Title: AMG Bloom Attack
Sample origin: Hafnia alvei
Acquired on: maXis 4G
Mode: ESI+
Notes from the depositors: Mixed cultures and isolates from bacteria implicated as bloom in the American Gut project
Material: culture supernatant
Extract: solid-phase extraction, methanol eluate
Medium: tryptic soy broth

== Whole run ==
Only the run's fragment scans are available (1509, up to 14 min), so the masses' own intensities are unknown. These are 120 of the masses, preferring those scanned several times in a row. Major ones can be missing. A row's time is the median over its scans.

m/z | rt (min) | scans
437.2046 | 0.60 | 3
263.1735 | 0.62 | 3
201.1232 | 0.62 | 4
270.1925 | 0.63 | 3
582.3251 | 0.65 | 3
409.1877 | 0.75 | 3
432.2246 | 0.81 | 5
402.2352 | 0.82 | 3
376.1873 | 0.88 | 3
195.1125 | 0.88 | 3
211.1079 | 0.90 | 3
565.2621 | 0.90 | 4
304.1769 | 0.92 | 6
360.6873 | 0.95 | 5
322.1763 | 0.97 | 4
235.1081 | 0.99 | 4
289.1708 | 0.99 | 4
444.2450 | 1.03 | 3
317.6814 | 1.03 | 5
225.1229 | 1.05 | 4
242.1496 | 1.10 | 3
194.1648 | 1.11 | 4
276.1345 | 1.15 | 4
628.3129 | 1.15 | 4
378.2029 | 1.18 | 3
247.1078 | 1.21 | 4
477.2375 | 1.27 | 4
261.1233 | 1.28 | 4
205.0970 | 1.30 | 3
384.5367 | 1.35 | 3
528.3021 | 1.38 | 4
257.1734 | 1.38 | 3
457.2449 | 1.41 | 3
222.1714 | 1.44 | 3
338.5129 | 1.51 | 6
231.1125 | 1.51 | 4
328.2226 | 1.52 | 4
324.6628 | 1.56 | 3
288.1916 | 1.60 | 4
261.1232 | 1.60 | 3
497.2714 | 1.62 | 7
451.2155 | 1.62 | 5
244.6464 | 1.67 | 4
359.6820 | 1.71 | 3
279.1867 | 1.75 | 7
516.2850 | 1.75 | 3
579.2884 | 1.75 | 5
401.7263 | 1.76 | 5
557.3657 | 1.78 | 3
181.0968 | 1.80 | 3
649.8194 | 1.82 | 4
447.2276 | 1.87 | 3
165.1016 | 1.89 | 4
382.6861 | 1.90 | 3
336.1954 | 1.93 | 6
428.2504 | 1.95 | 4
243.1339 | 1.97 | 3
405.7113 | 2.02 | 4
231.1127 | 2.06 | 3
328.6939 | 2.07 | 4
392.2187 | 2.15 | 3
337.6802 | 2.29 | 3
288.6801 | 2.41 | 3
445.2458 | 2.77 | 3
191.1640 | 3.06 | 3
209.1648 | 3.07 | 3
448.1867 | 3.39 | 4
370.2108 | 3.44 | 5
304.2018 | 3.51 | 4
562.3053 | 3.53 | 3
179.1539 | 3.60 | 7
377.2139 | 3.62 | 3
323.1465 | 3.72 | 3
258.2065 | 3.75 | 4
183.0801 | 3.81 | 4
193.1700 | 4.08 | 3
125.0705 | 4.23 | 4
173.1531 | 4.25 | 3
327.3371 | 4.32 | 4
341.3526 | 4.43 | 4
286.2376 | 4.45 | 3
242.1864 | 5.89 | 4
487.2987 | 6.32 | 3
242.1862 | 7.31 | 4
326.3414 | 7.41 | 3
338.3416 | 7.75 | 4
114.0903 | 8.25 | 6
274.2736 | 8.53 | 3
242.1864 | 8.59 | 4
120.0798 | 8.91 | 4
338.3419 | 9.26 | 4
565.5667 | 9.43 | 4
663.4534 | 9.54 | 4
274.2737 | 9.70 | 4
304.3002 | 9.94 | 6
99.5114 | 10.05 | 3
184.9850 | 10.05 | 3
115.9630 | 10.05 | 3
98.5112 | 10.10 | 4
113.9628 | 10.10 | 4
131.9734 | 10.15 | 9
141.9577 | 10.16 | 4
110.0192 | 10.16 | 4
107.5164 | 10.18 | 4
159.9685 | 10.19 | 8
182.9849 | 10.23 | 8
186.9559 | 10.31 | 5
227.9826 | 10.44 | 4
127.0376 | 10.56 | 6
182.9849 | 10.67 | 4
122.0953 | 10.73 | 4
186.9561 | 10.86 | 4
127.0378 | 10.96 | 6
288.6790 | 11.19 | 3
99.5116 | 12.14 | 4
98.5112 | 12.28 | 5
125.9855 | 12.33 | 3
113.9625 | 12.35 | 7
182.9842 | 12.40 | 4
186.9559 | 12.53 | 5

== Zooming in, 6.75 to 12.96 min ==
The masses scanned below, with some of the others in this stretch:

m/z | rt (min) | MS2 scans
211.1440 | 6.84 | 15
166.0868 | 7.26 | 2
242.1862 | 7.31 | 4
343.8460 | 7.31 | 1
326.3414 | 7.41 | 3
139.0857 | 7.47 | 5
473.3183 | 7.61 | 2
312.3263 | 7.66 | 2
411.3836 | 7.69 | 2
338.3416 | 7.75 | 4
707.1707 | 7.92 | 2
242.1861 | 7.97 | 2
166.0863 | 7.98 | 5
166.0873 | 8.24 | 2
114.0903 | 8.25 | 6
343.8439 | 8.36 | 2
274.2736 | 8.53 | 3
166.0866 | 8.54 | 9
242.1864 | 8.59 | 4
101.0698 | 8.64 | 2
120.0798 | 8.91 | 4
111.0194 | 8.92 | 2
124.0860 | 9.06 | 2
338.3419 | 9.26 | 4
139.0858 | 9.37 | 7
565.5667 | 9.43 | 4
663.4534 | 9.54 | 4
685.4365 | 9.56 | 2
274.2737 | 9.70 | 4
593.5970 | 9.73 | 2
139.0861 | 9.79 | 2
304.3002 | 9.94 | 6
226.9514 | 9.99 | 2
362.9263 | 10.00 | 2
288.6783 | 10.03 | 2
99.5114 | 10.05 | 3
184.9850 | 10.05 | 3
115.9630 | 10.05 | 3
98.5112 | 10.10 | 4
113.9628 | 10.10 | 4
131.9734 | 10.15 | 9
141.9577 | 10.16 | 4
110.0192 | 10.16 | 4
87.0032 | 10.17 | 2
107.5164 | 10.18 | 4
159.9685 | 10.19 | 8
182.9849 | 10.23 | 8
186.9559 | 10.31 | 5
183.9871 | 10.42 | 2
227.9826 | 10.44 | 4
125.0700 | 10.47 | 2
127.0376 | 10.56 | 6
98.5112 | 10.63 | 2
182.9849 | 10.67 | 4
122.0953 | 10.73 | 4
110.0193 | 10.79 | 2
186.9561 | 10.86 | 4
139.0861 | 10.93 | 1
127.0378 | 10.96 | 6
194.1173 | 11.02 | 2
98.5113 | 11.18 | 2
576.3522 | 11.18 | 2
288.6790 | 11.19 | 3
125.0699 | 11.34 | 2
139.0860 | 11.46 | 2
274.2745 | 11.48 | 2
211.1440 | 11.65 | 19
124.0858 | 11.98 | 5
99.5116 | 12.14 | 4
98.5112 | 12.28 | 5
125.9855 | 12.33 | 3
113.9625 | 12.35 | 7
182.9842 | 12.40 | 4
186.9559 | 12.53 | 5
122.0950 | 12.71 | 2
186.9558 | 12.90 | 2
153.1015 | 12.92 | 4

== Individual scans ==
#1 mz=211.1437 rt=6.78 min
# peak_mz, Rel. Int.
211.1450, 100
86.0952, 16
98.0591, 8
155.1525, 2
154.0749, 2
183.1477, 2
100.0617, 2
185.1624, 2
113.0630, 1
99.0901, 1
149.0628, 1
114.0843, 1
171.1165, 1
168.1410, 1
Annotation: Ion formula C11H19N2O2+; adduct and structure open.
Possible structures for C11H18N2O2 [M+H]+ (probability):
  CCCCC1NC(=O)C2CCCN2C1=O (0.07)
  Cyclo(proline-leucine), CC(C)CC1NC(=O)C2CCCN2C1=O (0.05)
  something else (0.88)
Annotated peaks:
  211.1450 C11H19N2O2+ (precursor)
  183.1477 C10H19N2O+ (loss of CO)
  155.1525 C9H19N2+ (loss of C2O2)
  99.0901 C5H11N2+
  98.0591 C5H8NO+
  86.0952 C5H12N+

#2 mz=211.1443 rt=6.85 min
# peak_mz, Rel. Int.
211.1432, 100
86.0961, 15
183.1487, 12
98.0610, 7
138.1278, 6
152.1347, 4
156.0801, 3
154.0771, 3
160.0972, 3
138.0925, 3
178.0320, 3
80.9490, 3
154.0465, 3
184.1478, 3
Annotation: Ion formula C11H19N2O2+; adduct and structure open.
Possible structures for C11H18N2O2 [M+H]+ (probability):
  Cyclo(proline-leucine), CC(C)CC1NC(=O)C2CCCN2C1=O (0.22)
  CCCCC1NC(=O)C2CCCN2C1=O (0.07)
  something else (0.71)
Annotated peaks:
  211.1432 C11H19N2O2+ (precursor)
  183.1487 C10H19N2O+ (loss of CO)
  138.1278 C9H16N+ (loss of C2H3NO2)
  98.0610 C5H8NO+
  86.0961 C5H12N+

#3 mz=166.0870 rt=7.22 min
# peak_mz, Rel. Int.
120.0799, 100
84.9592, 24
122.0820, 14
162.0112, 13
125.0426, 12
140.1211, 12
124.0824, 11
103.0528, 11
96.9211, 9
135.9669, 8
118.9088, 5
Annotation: Likely formula C9H11NO2 ([M+H]+, ion C9H12NO2+).
Possible structures for C9H11NO2 [M+H]+ (probability):
  Phenylalanine, NC(Cc1ccccc1)C(=O)O (0.37)
  something else (0.63)
Annotated peaks:
  120.0799 C8H10N+ (loss of CH2O2)
  103.0528 C8H7+ (loss of CH5NO2)

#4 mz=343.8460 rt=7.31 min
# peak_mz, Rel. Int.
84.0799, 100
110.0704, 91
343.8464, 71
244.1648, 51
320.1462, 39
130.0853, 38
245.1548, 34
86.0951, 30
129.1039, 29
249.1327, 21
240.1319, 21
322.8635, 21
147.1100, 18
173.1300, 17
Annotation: Low-mass fragments fit 86.0951 C5H12N+, 84.0799 C5H10N+. Possible markers: 86.0951 (leucine or isoleucine immonium), 84.0799 (lysine or pipecolate immonium).

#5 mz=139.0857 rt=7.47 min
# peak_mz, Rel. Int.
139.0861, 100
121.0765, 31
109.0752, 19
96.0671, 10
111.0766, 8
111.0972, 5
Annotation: Likely formula C7H10N2O ([M+H]+, ion C7H11N2O+).
Possible structures for C7H10N2O [M+H]+ (probability):
  (5-cyclopropyl-1H-imidazol-2-yl)methanol, OCc1ncc(C2CC2)[nH]1 (0.24)
  [2-(1H-imidazol-2-yl)cyclopropyl]methanol, OCC1CC1c1ncc[nH]1 (0.09)
  3-(2-methyl-1H-imidazol-5-yl)prop-2-en-1-ol, Cc1ncc(C=CCO)[nH]1 (0.07)
  (5,6-dimethylpyrazin-2-yl)methanol, Cc1ncc(CO)nc1C (0.04)
  3-methyl-1-(oxiran-2-ylmethyl)pyrazole, Cc1ccn(CC2CO2)n1 (0.03)
  something else (0.53)
Annotated peaks:
  139.0861 C7H11N2O+ (precursor)
  121.0765 C7H9N2+ (loss of H2O)
  109.0752 C6H9N2+ (loss of CH2O)

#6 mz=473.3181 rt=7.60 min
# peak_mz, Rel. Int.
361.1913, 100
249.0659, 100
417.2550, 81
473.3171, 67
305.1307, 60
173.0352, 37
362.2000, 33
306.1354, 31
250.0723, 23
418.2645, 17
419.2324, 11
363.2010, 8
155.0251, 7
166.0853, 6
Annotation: Likely formula C29H45O3P ([M+H]+, ion C29H46O3P+).
Possible structures for C29H45O3P [M+H]+ (probability):
  CC(C)(C)c1ccc(OP(C)(=O)Oc2ccc(C(C)(C)C)cc2C(C)(C)C)c(C(C)(C)C)c1 (0.25)
  bis(2,4-ditert-butylphenyl) methyl phosphite, COP(Oc1ccc(C(C)(C)C)cc1C(C)(C)C)Oc1ccc(C(C)(C)C)cc1C(C)(C)C (0.14)
  Cc1cc(C(C)(C)C)c(OP(O)Oc2ccc(C(C)(C)C)cc2C(C)(C)C)c(C(C)(C)C)c1 (0.11)
  something else (0.50)
Annotated peaks:
  473.3171 C29H46O3P+ (precursor)
  417.2550 C25H38O3P+ (loss of C4H8)
  361.1913 C21H30O3P+
  305.1307 C17H22O3P+
  173.0352 C7H10O3P+

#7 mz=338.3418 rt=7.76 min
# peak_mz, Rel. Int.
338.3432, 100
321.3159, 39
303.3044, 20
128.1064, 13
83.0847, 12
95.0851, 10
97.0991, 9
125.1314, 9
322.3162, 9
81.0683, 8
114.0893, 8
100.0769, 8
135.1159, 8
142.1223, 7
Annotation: Likely formula C22H43NO ([M+H]+, ion C22H44NO+).
Annotated peaks:
  338.3432 C22H44NO+ (precursor)
  321.3159 C22H41O+ (loss of NH3)
  303.3044 C22H39+ (loss of H2O + NH3)
  142.1223 C8H16NO+
  135.1159 C10H15+
  128.1064 C7H14NO+
  125.1314 C9H17+
  114.0893 C6H12NO+
  97.0991 C7H13+
  95.0851 C7H11+
  83.0847 C6H11+
  81.0683 C6H9+

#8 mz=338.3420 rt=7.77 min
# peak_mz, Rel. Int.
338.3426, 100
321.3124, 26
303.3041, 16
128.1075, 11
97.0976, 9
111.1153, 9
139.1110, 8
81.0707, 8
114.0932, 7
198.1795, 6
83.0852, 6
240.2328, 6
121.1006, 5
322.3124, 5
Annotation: Likely formula C22H43NO ([M+H]+, ion C22H44NO+).
Annotated peaks:
  338.3426 C22H44NO+ (precursor)
  321.3124 C22H41O+ (loss of NH3)
  303.3041 C22H39+ (loss of H2O + NH3)
  240.2328 C15H30NO+ (loss of C7H14)
  139.1110 C9H15O+
  128.1075 C7H14NO+
  121.1006 C9H13+
  111.1153 C8H15+
  83.0852 C6H11+
  81.0707 C6H9+

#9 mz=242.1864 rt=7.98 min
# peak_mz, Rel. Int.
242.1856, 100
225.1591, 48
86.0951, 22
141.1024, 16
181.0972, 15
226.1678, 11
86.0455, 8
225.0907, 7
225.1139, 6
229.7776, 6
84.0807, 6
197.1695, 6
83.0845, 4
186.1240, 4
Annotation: Ion formula C12H24N3O2+; adduct and structure open.
Possible structures for C12H23N3O2 [M+H]+ (probability):
  3-(4-aminobutyl)-6-(2-methylpropyl)piperazine-2,5-dione, CC(C)CC1NC(=O)C(CCCCN)NC1=O (0.40)
  3-(4-aminobutyl)-6-[(2S)-butan-2-yl]piperazine-2,5-dione, CCC(C)C1NC(=O)C(CCCCN)NC1=O (in silico) (0.10)
  something else (0.50)
Annotated peaks:
  242.1856 C12H24N3O2+ (precursor)
  225.1591 C12H21N2O2+ (loss of NH3)
  186.1240 C8H16N3O2+ (loss of C4H8)
  141.1024 C7H13N2O+
  86.0951 C5H12N+
  84.0807 C5H10N+
  83.0845 C6H11+

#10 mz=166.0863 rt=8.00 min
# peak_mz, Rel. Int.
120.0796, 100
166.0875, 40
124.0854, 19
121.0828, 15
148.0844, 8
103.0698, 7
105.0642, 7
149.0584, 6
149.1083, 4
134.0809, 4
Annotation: Likely formula C9H11NO2 ([M+H]+, ion C9H12NO2+).
Possible structures for C9H11NO2 [M+H]+ (probability):
  Phenylalanine, NC(Cc1ccccc1)C(=O)O (0.31)
  something else (0.69)
Annotated peaks:
  149.0584 C9H9O2+ (loss of NH3)
  120.0796 C8H10N+ (loss of CH2O2)

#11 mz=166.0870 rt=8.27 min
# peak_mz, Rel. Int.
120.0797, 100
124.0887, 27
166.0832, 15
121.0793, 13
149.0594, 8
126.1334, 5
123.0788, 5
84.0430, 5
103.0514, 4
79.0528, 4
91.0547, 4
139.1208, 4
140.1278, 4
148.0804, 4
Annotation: Likely formula C9H11NO2 ([M+H]+, ion C9H12NO2+).
Possible structures (probability):
  Phenylalanine, NC(Cc1ccccc1)C(=O)O as [M+H]+ (0.22)
  Cinnamic acid, O=C(O)C=Cc1ccccc1 as [M+NH4]+ (0.08)
  something else (0.70)
Annotated peaks:
  149.0594 C9H9O2+ (loss of NH3)
  123.0788 C8H11O+ (loss of HNCO)
  120.0797 C8H10N+ (loss of CH2O2)
  91.0547 C7H7+ (loss of C2H5NO2)
  84.0430 C4H6NO+ (loss of C5H6O)
  79.0528 C6H7+ (loss of C3H5NO2)

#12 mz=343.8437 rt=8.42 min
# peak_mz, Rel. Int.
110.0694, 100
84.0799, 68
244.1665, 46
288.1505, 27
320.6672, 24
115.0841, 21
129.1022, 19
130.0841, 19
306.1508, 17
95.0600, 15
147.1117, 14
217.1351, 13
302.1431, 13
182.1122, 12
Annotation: Low-mass fragments fit 95.0600 C5H7N2+, 84.0799 C5H10N+. Possible markers: 84.0799 (lysine or pipecolate immonium).

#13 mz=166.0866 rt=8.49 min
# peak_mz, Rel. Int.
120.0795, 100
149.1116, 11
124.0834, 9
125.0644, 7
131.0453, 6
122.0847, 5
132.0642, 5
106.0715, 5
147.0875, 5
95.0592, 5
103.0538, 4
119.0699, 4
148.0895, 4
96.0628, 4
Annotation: Ion formula C9H12NO2+; adduct and structure open.
Annotated peaks:
  120.0795 C8H10N+ (loss of CH2O2)
  103.0538 C8H7+ (loss of CH5NO2)

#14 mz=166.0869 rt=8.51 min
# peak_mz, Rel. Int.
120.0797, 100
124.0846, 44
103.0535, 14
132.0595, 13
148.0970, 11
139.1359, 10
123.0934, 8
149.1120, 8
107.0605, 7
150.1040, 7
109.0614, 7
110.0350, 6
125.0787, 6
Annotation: Likely formula C9H11NO2 ([M+H]+, ion C9H12NO2+).
Possible structures for C9H11NO2 [M+H]+ (probability):
  Phenylalanine, NC(Cc1ccccc1)C(=O)O (0.23)
  something else (0.77)
Annotated peaks:
  120.0797 C8H10N+ (loss of CH2O2)
  103.0535 C8H7+ (loss of CH5NO2)

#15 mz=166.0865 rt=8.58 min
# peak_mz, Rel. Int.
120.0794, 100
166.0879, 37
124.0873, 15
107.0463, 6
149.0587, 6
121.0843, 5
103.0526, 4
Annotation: Formula C9H11NO2, ion [M+H]+. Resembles Phenylalanine (NC(Cc1ccccc1)C(=O)O) but not peak for peak; possibly an isomer.
Annotated peaks:
  149.0587 C9H9O2+ (loss of NH3)
  120.0794 C8H10N+ (loss of CH2O2)
  103.0526 C8H7+ (loss of CH5NO2)

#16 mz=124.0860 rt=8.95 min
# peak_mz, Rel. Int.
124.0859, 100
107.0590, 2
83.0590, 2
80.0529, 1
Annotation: Ion formula C6H10N3+; adduct and structure open.
Annotated peaks:
  124.0859 C6H10N3+ (precursor)
  107.0590 C6H7N2+ (loss of NH3)
  83.0590 C4H7N2+ (loss of C2H3N)

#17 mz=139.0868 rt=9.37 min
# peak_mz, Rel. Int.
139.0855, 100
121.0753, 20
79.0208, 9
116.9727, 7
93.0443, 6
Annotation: Likely formula C7H10N2O ([M+H]+, ion C7H11N2O+).
Possible structures for C7H10N2O [M+H]+ (probability):
  2,4,5,6-tetrahydro-1H-indazol-4-ol, OC1CCC=C2NNC=C21 (0.28)
  5-methyl-6,7-dihydro-5H-pyrrolo[1,2-a]imidazol-7-ol, CC1CC(O)c2nccn21 (0.04)
  5,6-diaminobicyclo[2.2.1]hepta-2,4-dien-1-ol, NC1=C2C=CC(O)(C2)C1N (0.04)
  something else (0.64)
Annotated peaks:
  139.0855 C7H11N2O+ (precursor)
  121.0753 C7H9N2+ (loss of H2O)
  93.0443 C5H5N2+ (loss of C2H6O)

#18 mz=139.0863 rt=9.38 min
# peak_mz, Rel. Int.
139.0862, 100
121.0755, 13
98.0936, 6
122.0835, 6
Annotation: Likely formula C7H10N2O ([M+H]+, ion C7H11N2O+).
Possible structures for C7H10N2O [M+H]+ (probability):
  1-hydroxy-2,6-dimethylpyridin-4-imine, Cc1cc(=N)cc(C)n1O (0.32)
  N-(4-methyl-3-methylidene-4H-pyridin-2-yl)hydroxylamine, C=C1C(NO)=NC=CC1C (0.04)
  1-hydroxy-2,3-dimethylpyridin-4-imine, Cc1c(C)n(O)ccc1=N (0.03)
  something else (0.61)
Annotated peaks:
  139.0862 C7H11N2O+ (precursor)
  121.0755 C7H9N2+ (loss of H2O)

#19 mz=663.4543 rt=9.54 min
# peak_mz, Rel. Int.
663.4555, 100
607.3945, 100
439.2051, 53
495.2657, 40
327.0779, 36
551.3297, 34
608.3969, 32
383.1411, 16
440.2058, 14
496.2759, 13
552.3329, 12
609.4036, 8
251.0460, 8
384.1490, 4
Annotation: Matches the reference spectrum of Tris(2,4-di-tert-butylphenyl)phosphate. Formula C42H63O4P, ion [M+H]+, structure CC(C)(C)c1ccc(OP(=O)(Oc2ccc(C(C)(C)C)cc2C(C)(C)C)Oc2ccc(C(C)(C)C)cc2C(C)(C)C)c(C(C)(C)C)c1.
Annotated peaks:
  663.4555 C42H64O4P+ (precursor)
  609.4036 C38H58O4P+ (loss of C4H6)
  551.3297 C34H48O4P+
  495.2657 C30H40O4P+
  439.2051 C26H32O4P+
  383.1411 C22H24O4P+

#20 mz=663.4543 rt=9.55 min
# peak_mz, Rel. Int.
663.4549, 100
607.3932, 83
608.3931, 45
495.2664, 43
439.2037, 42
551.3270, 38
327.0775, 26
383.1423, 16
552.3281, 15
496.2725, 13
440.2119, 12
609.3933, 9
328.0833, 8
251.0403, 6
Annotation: [M+H]+ of Tris(2,4-di-tert-butylphenyl)phosphate (C42H63O4P); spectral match. CC(C)(C)c1ccc(OP(=O)(Oc2ccc(C(C)(C)C)cc2C(C)(C)C)Oc2ccc(C(C)(C)C)cc2C(C)(C)C)c(C(C)(C)C)c1 Isomers are not excluded.
Annotated peaks:
  663.4549 C42H64O4P+ (precursor)
  607.3932 C38H56O4P+ (loss of C4H8)
  551.3270 C34H48O4P+
  495.2664 C30H40O4P+
  439.2037 C26H32O4P+
  383.1423 C22H24O4P+

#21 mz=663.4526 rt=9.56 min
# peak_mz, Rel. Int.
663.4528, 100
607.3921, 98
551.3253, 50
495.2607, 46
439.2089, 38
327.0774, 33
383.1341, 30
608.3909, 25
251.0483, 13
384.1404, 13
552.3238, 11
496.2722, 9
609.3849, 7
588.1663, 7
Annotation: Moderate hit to Tris(2,4-di-tert-butylphenyl)phosphate, CC(C)(C)c1ccc(OP(=O)(Oc2ccc(C(C)(C)C)cc2C(C)(C)C)Oc2ccc(C(C)(C)C)cc2C(C)(C)C)c(C(C)(C)C)c1; C42H63O4P as [M+H]+. The formula is firmer than the structure.
Annotated peaks:
  663.4528 C42H64O4P+ (precursor)
  607.3921 C38H56O4P+ (loss of C4H8)
  551.3253 C34H48O4P+

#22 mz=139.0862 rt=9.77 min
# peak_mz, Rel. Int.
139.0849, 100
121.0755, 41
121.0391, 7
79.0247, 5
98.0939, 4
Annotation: Likely formula C7H10N2O ([M+H]+, ion C7H11N2O+).
Possible structures for C7H10N2O [M+H]+ (probability):
  6-methyl-6,7-dihydro-5H-pyrrolo[1,2-a]imidazol-7-ol, CC1Cn2ccnc2C1O (0.28)
  (5-cyclopropyl-1H-imidazol-2-yl)methanol, OCc1ncc(C2CC2)[nH]1 (0.10)
  something else (0.62)
Annotated peaks:
  139.0849 C7H11N2O+ (precursor)
  121.0755 C7H9N2+ (loss of H2O)

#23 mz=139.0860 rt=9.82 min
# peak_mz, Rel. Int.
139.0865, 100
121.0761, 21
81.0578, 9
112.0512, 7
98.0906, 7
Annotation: Likely formula C7H10N2O ([M+H]+, ion C7H11N2O+).
Possible structures for C7H10N2O [M+H]+ (probability):
  2-methyl-6,7-dihydro-5H-pyrrolo[1,2-a]imidazol-6-ol, Cc1cn2c(n1)CC(O)C2 (0.15)
  5,6-diaminobicyclo[2.2.1]hepta-2,4-dien-1-ol, NC1=C2C=CC(O)(C2)C1N (0.06)
  1-hydroxy-N,4-dimethylpyridin-2-imine, CN=c1cc(C)ccn1O (0.04)
  something else (0.75)
Annotated peaks:
  139.0865 C7H11N2O+ (precursor)
  121.0761 C7H9N2+ (loss of H2O)

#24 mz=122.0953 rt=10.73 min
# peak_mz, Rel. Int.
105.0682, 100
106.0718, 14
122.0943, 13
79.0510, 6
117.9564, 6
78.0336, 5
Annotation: Ion formula C8H12N+; adduct and structure open.
Annotated peaks:
  122.0943 C8H12N+ (precursor)
  105.0682 C8H9+ (loss of NH3)
  78.0336 C5H4N+ (loss of C3H8)

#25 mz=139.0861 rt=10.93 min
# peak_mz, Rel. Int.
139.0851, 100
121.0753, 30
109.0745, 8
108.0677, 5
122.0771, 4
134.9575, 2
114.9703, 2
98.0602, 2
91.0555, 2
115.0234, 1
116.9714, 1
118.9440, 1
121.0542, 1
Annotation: Likely formula C7H10N2O ([M+H]+, ion C7H11N2O+).
Possible structures for C7H10N2O [M+H]+ (probability):
  2-(3-methylpyrazin-2-yl)ethanol, Cc1nccnc1CCO (0.15)
  2-(6-methylpyrazin-2-yl)ethanol, Cc1cncc(CCO)n1 (0.15)
  2-(5-methylpyrazin-2-yl)ethanol, Cc1cnc(CCO)cn1 (0.05)
  3-(2-methyl-1H-imidazol-5-yl)prop-2-en-1-ol, Cc1ncc(C=CCO)[nH]1 (0.03)
  something else (0.62)
Annotated peaks:
  139.0851 C7H11N2O+ (precursor)
  121.0753 C7H9N2+ (loss of H2O)
  109.0745 C6H9N2+ (loss of CH2O)
  98.0602 C5H8NO+ (loss of C2H3N)

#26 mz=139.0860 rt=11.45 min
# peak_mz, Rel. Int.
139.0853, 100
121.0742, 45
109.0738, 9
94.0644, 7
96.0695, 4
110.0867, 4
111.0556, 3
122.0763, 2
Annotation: Ion formula C7H11N2O+; adduct and structure open.
Annotated peaks:
  139.0853 C7H11N2O+ (precursor)
  121.0742 C7H9N2+ (loss of H2O)
  111.0556 C5H7N2O+ (loss of C2H4)
  109.0738 C6H9N2+ (loss of CH2O)
  94.0644 C6H8N+ (loss of CH3NO)

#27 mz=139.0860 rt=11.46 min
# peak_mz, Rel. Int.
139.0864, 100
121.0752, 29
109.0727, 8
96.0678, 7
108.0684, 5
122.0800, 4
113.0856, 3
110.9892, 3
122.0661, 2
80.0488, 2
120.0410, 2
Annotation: Likely formula C7H10N2O ([M+H]+, ion C7H11N2O+).
Possible structures for C7H10N2O [M+H]+ (probability):
  2-(3-methylpyrazin-2-yl)ethanol, Cc1nccnc1CCO (0.15)
  2-(6-methylpyrazin-2-yl)ethanol, Cc1cncc(CCO)n1 (0.15)
  2-(5-methylpyrazin-2-yl)ethanol, Cc1cnc(CCO)cn1 (0.05)
  3-(2-methyl-1H-imidazol-5-yl)prop-2-en-1-ol, Cc1ncc(C=CCO)[nH]1 (0.03)
  something else (0.62)
Annotated peaks:
  139.0864 C7H11N2O+ (precursor)
  121.0752 C7H9N2+ (loss of H2O)
  80.0488 C5H6N+ (loss of C2H5NO)

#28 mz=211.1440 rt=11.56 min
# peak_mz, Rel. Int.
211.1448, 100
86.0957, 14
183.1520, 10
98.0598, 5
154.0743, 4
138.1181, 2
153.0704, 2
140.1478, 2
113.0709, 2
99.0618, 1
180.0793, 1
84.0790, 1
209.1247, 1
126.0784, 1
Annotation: Ion formula C11H19N2O2+; adduct and structure open.
Possible structures for C11H18N2O2 [M+H]+ (probability):
  Cyclo(proline-leucine), CC(C)CC1NC(=O)C2CCCN2C1=O (0.34)
  CCCCC1NC(=O)C2CCCN2C1=O (0.07)
  something else (0.59)
Annotated peaks:
  211.1448 C11H19N2O2+ (precursor)
  113.0709 C5H9N2O+ (loss of C6H10O)
  98.0598 C5H8NO+
  86.0957 C5H12N+
  84.0790 C5H10N+

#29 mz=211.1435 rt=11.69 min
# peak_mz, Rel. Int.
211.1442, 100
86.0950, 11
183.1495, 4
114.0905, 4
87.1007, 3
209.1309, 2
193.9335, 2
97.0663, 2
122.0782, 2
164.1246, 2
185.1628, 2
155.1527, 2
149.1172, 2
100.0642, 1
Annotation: Ion formula C11H19N2O2+; adduct and structure open.
Possible structures for C11H18N2O2 [M+H]+ (probability):
  Cyclo(proline-leucine), CC(C)CC1NC(=O)C2CCCN2C1=O (0.21)
  CCCCC1NC(=O)C2CCCN2C1=O (0.05)
  something else (0.74)
Annotated peaks:
  211.1442 C11H19N2O2+ (precursor)
  183.1495 C10H19N2O+ (loss of CO)
  155.1527 C9H19N2+ (loss of C2O2)
  114.0905 C6H12NO+ (loss of C5H7NO)
  86.0950 C5H12N+

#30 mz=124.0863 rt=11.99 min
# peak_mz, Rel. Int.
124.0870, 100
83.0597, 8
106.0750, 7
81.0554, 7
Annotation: Ion formula C6H10N3+; adduct and structure open.
Annotated peaks:
  124.0870 C6H10N3+ (precursor)
  83.0597 C4H7N2+ (loss of C2H3N)

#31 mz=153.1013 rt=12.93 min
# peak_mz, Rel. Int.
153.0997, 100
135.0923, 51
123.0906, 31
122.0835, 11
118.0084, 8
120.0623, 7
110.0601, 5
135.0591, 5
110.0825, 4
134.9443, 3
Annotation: Likely formula C8H12N2O ([M+H]+, ion C8H13N2O+).
Annotated peaks:
  153.0997 C8H13N2O+ (precursor)
  135.0923 C8H11N2+ (loss of H2O)
  123.0906 C7H11N2+ (loss of CH2O)
  110.0601 C6H8NO+ (loss of C2H5N)

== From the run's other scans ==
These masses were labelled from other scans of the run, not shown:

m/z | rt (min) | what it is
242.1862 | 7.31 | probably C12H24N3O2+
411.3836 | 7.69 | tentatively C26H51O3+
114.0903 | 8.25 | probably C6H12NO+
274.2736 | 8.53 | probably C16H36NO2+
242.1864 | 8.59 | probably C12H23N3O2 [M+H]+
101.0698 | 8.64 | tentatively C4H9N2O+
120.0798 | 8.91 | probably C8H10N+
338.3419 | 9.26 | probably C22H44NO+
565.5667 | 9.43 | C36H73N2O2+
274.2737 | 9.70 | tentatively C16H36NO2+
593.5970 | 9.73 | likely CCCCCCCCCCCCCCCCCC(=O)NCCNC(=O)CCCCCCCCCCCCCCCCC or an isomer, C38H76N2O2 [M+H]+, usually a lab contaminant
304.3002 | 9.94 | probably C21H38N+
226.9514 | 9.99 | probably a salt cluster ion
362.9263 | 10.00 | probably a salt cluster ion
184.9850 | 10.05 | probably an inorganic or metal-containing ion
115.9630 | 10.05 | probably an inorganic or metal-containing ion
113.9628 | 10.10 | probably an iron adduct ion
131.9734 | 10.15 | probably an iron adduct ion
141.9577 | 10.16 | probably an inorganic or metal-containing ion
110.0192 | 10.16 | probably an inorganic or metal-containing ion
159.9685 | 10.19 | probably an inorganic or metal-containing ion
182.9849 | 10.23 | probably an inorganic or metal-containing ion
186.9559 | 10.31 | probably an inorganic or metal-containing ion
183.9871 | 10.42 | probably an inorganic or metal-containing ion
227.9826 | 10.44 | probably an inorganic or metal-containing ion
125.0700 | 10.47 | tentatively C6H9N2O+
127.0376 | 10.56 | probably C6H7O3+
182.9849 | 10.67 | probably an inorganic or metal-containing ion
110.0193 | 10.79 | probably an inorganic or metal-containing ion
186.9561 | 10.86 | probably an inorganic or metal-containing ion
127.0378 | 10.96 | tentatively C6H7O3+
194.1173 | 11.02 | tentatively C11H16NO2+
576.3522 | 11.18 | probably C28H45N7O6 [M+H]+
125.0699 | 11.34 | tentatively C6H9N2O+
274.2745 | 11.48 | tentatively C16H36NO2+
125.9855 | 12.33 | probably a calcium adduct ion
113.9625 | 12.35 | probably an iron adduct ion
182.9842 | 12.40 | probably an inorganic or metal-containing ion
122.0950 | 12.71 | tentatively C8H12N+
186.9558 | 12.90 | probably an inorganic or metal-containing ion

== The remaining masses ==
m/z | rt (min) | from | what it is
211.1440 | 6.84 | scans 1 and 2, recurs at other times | C11H19N2O2+ (perhaps background, or a peak's tail)
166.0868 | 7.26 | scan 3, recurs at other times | probably C9H11NO2 [M+H]+ (perhaps background, or a peak's tail)
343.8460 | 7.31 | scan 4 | unlabelled
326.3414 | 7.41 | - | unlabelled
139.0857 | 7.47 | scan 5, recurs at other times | probably C7H10N2O [M+H]+ (perhaps background, or a peak's tail)
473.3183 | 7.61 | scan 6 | probably C29H45O3P [M+H]+
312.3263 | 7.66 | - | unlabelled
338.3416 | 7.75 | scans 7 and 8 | probably C22H43NO [M+H]+
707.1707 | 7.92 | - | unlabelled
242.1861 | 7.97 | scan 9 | C12H24N3O2+
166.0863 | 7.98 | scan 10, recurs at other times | probably C9H11NO2 [M+H]+ (perhaps background, or a peak's tail)
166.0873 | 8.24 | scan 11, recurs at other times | probably C9H11NO2 [M+H]+ (perhaps background, or a peak's tail)
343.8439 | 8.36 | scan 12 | unlabelled
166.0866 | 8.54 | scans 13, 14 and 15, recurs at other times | tentatively Phenylalanine or an isomer, C9H11NO2 [M+H]+ (perhaps background, or a peak's tail)
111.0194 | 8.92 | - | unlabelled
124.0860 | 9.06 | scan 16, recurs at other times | C6H10N3+ (perhaps background, or a peak's tail)
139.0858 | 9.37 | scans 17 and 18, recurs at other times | probably C7H10N2O [M+H]+ (perhaps background, or a peak's tail)
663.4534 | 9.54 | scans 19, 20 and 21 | putatively Tris(2,4-di-tert-butylphenyl)phosphate, C42H63O4P [M+H]+, usually a lab contaminant
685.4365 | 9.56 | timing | probably [M+Na]+ of the molecule that gives 663.4534 (putatively Tris(2,4-di-tert-butylphenyl)phosphate), usually a lab contaminant
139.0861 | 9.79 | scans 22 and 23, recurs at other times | probably C7H10N2O [M+H]+ (perhaps background, or a peak's tail)
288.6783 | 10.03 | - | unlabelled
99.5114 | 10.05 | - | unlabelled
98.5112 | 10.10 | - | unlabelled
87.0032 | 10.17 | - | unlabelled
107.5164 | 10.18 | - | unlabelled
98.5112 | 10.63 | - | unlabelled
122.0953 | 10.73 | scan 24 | C8H12N+
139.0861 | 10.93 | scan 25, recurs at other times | probably C7H10N2O [M+H]+ (perhaps background, or a peak's tail)
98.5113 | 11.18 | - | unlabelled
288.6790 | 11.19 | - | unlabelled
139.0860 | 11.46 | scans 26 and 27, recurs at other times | probably C7H10N2O [M+H]+ (perhaps background, or a peak's tail)
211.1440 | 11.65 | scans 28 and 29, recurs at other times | C11H19N2O2+ (perhaps background, or a peak's tail)
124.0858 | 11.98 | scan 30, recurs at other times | C6H10N3+ (perhaps background, or a peak's tail)
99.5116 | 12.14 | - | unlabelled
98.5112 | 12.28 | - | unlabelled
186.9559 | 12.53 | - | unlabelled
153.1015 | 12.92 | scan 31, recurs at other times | probably C8H12N2O [M+H]+ (perhaps background, or a peak's tail)

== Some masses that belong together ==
- At 9.54 min, 2 masses probably come from one molecule, putatively Tris(2,4-di-tert-butylphenyl)phosphate (C42H63O4P), usually a lab contaminant: 663.4534 [M+H]+ and 685.4365 [M+Na]+.